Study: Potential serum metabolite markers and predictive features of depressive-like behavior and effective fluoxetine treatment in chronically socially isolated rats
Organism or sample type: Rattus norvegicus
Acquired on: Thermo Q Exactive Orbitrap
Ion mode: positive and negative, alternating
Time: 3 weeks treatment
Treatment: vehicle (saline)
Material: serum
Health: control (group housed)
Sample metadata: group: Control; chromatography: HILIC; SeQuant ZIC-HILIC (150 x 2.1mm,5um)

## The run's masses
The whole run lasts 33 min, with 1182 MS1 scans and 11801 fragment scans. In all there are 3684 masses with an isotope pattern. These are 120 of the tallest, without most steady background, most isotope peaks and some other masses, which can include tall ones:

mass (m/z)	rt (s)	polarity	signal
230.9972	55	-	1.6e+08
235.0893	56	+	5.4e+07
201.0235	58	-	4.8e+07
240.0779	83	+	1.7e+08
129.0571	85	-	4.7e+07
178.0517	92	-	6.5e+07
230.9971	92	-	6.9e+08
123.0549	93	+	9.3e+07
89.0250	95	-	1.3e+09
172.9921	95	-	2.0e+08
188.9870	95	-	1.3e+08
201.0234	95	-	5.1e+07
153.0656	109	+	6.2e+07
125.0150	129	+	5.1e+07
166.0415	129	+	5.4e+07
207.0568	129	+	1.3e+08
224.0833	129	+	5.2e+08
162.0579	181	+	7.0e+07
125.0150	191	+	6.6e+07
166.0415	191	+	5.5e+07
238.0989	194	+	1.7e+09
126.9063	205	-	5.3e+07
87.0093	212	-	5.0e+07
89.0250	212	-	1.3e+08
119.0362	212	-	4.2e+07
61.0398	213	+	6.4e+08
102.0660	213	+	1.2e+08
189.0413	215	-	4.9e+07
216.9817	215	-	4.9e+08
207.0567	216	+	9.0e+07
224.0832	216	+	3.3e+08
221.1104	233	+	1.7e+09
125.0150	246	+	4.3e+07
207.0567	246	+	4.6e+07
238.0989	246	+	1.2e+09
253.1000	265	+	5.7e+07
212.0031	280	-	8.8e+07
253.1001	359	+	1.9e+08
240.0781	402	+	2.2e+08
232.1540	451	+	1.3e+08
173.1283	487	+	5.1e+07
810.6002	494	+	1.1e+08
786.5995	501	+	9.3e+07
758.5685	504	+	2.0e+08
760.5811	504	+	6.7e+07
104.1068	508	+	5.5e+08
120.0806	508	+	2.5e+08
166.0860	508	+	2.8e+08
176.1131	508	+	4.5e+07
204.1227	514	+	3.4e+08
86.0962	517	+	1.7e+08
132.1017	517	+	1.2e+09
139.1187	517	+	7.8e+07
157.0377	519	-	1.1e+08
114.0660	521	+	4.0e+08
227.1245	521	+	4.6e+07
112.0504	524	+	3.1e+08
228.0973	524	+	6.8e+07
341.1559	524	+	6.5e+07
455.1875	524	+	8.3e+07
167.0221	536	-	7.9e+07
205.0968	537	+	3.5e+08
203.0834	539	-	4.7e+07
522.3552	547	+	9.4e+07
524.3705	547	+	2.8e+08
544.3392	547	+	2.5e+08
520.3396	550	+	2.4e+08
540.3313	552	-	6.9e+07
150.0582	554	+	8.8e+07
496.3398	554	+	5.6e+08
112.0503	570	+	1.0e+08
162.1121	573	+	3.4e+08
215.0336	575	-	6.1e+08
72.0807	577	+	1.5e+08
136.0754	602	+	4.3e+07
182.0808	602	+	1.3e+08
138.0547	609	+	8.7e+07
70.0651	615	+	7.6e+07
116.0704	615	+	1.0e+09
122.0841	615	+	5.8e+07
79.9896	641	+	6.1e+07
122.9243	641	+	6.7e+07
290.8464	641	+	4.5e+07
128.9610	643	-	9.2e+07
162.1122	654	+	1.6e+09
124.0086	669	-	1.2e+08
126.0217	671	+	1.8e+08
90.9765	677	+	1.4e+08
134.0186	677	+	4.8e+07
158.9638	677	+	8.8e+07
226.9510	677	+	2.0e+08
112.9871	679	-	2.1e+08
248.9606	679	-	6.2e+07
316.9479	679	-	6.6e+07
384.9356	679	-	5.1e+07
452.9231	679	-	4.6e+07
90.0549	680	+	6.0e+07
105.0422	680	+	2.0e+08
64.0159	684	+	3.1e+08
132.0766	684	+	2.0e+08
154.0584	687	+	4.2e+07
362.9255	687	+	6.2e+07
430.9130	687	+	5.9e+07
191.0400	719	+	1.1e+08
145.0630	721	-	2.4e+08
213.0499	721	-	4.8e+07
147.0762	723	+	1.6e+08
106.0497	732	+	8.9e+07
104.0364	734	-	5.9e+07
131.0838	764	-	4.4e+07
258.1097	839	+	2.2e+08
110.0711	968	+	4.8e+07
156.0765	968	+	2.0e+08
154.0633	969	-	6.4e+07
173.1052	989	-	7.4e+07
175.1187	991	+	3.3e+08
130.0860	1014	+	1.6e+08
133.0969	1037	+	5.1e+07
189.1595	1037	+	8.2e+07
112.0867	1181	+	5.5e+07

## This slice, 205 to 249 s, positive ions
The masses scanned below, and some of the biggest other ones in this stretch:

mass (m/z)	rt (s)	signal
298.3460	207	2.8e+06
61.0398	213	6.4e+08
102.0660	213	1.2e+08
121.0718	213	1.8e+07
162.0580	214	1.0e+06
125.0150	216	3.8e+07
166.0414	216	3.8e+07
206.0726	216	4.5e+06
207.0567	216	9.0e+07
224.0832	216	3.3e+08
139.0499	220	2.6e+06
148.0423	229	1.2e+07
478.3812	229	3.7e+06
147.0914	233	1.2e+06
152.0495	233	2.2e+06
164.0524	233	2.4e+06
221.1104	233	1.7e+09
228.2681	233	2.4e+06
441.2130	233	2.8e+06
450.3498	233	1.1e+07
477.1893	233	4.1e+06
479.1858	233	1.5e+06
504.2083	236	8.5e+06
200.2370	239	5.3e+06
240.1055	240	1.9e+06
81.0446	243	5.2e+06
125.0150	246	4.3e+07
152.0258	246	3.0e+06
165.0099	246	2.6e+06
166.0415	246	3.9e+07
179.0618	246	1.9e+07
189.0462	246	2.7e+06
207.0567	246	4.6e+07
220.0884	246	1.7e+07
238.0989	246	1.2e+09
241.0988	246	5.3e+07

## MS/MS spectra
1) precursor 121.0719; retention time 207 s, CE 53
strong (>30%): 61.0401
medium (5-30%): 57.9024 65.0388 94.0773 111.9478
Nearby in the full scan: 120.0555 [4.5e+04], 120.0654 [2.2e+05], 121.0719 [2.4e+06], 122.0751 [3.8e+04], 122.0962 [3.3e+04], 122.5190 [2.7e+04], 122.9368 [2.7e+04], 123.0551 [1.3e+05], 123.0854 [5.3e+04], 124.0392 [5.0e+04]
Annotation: Composition C2H9N4O2+; not identified further.

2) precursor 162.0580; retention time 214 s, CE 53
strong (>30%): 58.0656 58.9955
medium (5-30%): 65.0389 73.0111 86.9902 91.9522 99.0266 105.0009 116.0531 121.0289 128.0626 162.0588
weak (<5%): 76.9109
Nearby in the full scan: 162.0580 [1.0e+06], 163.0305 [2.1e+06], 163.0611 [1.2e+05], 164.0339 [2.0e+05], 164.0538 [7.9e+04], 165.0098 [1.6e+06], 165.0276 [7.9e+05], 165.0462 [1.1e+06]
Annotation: C6H12NO2S+; most likely C6H11NO2S as [M+H]+. No structure assigned.
Peaks: 58.0656 C3H8N+; 58.9955 C2H3S+; 65.0389 C5H5+; 73.0111 C3H5S+ loss of C3H7NO2; 86.9902 C3H3OS+ loss of C3H9NO; 99.0266 C5H7S+ loss of CH5NO2; 105.0009 C3H5O2S+ loss of C3H7N; 116.0531 C5H10NS+ loss of CH2O2; 162.0588 precursor
Chance of each structure for C6H11NO2S [M+H]+: 0.29 CC1(C)NC(C(=O)O)CS1; 0.24 2-ethyl-1,3-thiazolidine-4-carboxylic acid, CCC1NC(C(=O)O)CS1; 0.04 6-methylthiomorpholine-3-carboxylic acid, CC1CNC(C(=O)O)CS1; 0.43 something else

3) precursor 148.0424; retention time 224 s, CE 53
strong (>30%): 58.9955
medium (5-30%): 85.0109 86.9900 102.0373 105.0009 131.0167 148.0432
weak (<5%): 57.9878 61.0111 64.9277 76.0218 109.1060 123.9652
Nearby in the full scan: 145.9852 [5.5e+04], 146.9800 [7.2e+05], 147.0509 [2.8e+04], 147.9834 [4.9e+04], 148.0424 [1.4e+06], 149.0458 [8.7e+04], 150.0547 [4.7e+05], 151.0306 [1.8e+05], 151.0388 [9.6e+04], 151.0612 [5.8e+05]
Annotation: Composition C5H10NO2S+; not identified further. Likely class: Carboxylic acids and derivatives.
Peaks: 58.9955 C2H3S+ loss of C3H7NO2; 85.0109 C4H5S+ loss of CH5NO2; 86.9900 C3H3OS+ loss of C2H7NO; 102.0373 C4H8NS+ loss of CH2O2; 105.0009 C3H5O2S+ loss of C2H5N; 131.0167 C5H7O2S+ loss of NH3; 148.0432 precursor

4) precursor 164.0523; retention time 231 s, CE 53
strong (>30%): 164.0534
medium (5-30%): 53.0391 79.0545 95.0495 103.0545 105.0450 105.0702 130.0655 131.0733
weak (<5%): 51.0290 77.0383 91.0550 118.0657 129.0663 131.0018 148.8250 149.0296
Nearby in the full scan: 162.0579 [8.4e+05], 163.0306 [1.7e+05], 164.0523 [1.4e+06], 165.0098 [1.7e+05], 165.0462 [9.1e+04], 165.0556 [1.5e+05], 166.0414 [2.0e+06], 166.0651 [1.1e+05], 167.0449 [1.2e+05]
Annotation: Composition C9H10NS+; not identified further.
Peaks: 53.0391 C4H5+; 77.0383 C6H5+ loss of C3H5NS; 79.0545 C6H7+ loss of C3H3NS; 91.0550 C7H7+ loss of C2H3NS; 103.0545 C8H7+ loss of CH3NS; 105.0702 C8H9+ loss of CHNS; 118.0657 C8H8N+ loss of CH2S; 130.0655 C9H8N+ loss of H2S; 131.0733 C9H9N+•; 149.0296 C8H7NS+•; 164.0534 precursor

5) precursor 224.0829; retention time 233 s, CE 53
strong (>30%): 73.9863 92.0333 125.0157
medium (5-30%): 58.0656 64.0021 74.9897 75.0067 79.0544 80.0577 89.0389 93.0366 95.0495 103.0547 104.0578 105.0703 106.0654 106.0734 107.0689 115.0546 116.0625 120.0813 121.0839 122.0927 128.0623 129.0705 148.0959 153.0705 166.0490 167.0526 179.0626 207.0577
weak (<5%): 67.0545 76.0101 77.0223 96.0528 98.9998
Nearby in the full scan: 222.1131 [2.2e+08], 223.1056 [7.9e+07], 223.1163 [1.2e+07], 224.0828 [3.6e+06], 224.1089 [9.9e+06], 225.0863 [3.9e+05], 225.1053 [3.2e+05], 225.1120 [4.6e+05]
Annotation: Ion formula probably C12H15ClNO+. The spectrum may be mixed.

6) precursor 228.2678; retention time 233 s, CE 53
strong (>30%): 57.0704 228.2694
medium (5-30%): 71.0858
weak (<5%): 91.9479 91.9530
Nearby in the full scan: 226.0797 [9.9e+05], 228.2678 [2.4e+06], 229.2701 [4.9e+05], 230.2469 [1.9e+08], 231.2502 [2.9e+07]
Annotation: Composition C15H34N+; not identified further. Likely class: Organonitrogen compounds.
Peaks: 57.0704 C4H9+; 71.0858 C5H11+; 228.2694 precursor

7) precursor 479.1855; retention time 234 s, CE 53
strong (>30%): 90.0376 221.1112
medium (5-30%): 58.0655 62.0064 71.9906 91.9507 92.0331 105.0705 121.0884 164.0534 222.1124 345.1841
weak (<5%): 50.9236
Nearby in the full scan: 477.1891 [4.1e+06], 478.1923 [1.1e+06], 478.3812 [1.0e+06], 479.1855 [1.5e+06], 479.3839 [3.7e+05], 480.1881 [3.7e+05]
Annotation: Formula: undetermined. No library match.

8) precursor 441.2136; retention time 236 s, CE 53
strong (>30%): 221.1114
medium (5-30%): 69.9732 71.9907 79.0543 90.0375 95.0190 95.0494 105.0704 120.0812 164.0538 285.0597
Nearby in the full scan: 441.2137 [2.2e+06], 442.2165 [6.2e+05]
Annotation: Composition C24H33N4S2+; not identified further. Likely class: Benzene and substituted derivatives.
Peaks: 71.9907 C2H2NS+; 79.0543 C6H7+; 90.0375 C3H8NS+; 105.0704 C8H9+; 120.0812 C8H10N+; 164.0538 C9H10NS+; 221.1114 C12H17N2S+

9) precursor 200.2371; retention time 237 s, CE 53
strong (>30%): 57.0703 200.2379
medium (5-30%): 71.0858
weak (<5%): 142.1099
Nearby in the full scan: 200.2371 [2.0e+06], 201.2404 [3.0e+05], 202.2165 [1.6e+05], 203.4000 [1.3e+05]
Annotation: Composition C13H30N+; not identified further. Likely class: Organonitrogen compounds.
Peaks: 57.0703 C4H9+; 71.0858 C5H11+; 200.2379 precursor

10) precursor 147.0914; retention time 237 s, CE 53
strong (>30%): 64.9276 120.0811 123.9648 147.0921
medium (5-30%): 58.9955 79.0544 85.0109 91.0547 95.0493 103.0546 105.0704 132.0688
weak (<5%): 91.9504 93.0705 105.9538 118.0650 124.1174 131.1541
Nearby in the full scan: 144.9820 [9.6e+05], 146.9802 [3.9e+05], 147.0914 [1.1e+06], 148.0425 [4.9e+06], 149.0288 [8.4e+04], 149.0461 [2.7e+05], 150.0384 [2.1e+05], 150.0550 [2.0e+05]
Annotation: Ion formula probably C9H11N2+. Some main peaks are unassigned, so the spectrum may be mixed.

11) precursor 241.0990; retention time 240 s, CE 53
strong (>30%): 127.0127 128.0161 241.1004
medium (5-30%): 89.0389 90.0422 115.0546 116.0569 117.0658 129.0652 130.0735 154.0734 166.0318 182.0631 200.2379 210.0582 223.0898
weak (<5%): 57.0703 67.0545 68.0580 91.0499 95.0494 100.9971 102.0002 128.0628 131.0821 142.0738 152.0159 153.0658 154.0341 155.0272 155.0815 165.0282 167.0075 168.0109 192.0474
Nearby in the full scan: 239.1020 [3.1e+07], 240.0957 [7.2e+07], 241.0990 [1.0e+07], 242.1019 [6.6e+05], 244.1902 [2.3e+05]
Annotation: Probably not a sample metabolite as such: iron adduct ion, FeC10H21N2O+.

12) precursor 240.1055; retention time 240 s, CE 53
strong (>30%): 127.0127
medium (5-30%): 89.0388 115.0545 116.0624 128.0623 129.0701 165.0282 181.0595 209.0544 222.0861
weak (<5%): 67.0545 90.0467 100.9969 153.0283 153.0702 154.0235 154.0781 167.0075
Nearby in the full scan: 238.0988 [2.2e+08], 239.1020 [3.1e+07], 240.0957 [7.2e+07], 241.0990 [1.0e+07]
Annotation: Ion formula probably C13H17ClNO+. What was isolated is the M+2 isotope of that ion. The spectrum may be mixed.

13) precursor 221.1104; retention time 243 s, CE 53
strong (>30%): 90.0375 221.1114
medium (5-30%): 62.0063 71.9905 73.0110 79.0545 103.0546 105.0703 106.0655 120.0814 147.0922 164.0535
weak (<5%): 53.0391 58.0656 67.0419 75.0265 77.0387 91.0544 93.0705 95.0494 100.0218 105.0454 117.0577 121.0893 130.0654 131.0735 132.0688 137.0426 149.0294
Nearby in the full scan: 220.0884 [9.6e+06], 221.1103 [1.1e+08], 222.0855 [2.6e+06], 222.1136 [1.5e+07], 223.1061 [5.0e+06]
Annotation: Neutral formula C12H16N2S ([M+H]+); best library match Xylazine, SMILES Cc1cccc(C)c1NC1=NCCCS1.
Peaks: 58.0656 C3H8N+; 62.0063 CH4NS+; 71.9905 C2H2NS+; 73.0110 C3H5S+; 75.0265 C3H7S+; 90.0375 C3H8NS+; 100.0218 C4H6NS+ (piece *C1=NCCCS1); 103.0546 C8H7+; 105.0703 C8H9+ (piece *c1c(C)cccc1C); 106.0655 C7H8N+; 120.0814 C8H10N+ (piece *Nc1c(C)cccc1C); 121.0893 C8H11N+•; 130.0654 C9H8N+ loss of C3H9NS; 147.0922 C9H11N2+ loss of C3H6S; 164.0535 C9H10NS+ loss of C3H7N; 221.1114 precursor

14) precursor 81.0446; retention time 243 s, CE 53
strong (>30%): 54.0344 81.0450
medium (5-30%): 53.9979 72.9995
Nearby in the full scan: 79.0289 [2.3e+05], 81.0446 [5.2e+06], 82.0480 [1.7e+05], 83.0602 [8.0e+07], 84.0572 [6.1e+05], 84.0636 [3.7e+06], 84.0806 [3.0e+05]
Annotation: C4H5N2+; most likely C4H4N2 as [M+H]+. No structure assigned.
Peaks: 54.0344 C3H4N+ loss of HCN; 81.0450 precursor

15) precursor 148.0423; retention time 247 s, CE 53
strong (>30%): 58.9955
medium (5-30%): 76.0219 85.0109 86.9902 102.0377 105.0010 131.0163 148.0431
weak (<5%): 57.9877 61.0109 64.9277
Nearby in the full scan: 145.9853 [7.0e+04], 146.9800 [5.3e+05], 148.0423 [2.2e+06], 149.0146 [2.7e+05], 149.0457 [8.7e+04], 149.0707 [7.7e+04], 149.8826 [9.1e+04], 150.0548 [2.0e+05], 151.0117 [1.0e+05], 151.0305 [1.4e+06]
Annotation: Composition C5H10NO2S+; not identified further. Likely class: Carboxylic acids and derivatives.
Peaks: 58.9955 C2H3S+ loss of C3H7NO2; 76.0219 C2H6NS+ loss of C3H4O2; 85.0109 C4H5S+ loss of CH5NO2; 86.9902 C3H3OS+ loss of C2H7NO; 102.0377 C4H8NS+ loss of CH2O2; 105.0010 C3H5O2S+ loss of C2H5N; 131.0163 C5H7O2S+ loss of NH3; 148.0431 precursor

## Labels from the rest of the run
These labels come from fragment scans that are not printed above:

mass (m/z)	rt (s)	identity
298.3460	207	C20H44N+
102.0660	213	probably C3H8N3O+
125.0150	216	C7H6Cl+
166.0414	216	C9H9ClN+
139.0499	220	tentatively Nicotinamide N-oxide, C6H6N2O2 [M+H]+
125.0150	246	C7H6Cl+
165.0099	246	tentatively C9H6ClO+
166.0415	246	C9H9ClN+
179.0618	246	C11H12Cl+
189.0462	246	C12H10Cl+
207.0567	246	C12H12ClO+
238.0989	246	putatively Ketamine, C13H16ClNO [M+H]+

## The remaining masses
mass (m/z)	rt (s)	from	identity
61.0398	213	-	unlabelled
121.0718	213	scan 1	C2H9N4O2+
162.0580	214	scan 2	probably C6H11NO2S [M+H]+
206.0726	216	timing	probably [M+H-H2O]+ of the molecule that gives 224.0832 (tentatively C12H14ClNO)
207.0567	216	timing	probably [M+H-NH3]+ of the molecule that gives 224.0832 (tentatively C12H14ClNO)
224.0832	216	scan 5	tentatively C12H15ClNO+ (the spectrum may be mixed), which with 206.0726 and 207.0567 fits [M+H]+ of C12H14ClNO
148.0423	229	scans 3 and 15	C5H10NO2S+
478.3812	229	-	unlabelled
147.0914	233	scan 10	tentatively C9H11N2+ (the spectrum may be mixed)
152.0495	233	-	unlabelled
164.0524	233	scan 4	C9H10NS+
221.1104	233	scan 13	putatively Xylazine, C12H16N2S [M+H]+
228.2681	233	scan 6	C15H34N+
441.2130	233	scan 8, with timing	probably [2M+H]+ of the molecule that gives 221.1104 (putatively Xylazine)
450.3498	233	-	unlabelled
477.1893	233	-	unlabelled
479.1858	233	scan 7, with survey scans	probably an isotope peak of 477.1893
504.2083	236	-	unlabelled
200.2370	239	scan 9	C13H30N+
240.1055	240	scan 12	perhaps an isotope peak of C13H17ClNO+
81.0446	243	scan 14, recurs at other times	probably C4H4N2 [M+H]+ (perhaps background, or a peak's tail)
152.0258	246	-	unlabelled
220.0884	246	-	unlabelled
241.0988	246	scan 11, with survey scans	probably an isotope peak of 238.0989

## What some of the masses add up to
- At 216 s, 3 masses probably come from one molecule, C12H14ClNO: 224.0832 [M+H]+, 206.0726 [M+H-H2O]+ and 207.0567 [M+H-NH3]+.
- At 233 s, 2 masses probably come from one molecule, putatively Xylazine (C12H16N2S): 221.1104 [M+H]+ and 441.2130 [2M+H]+.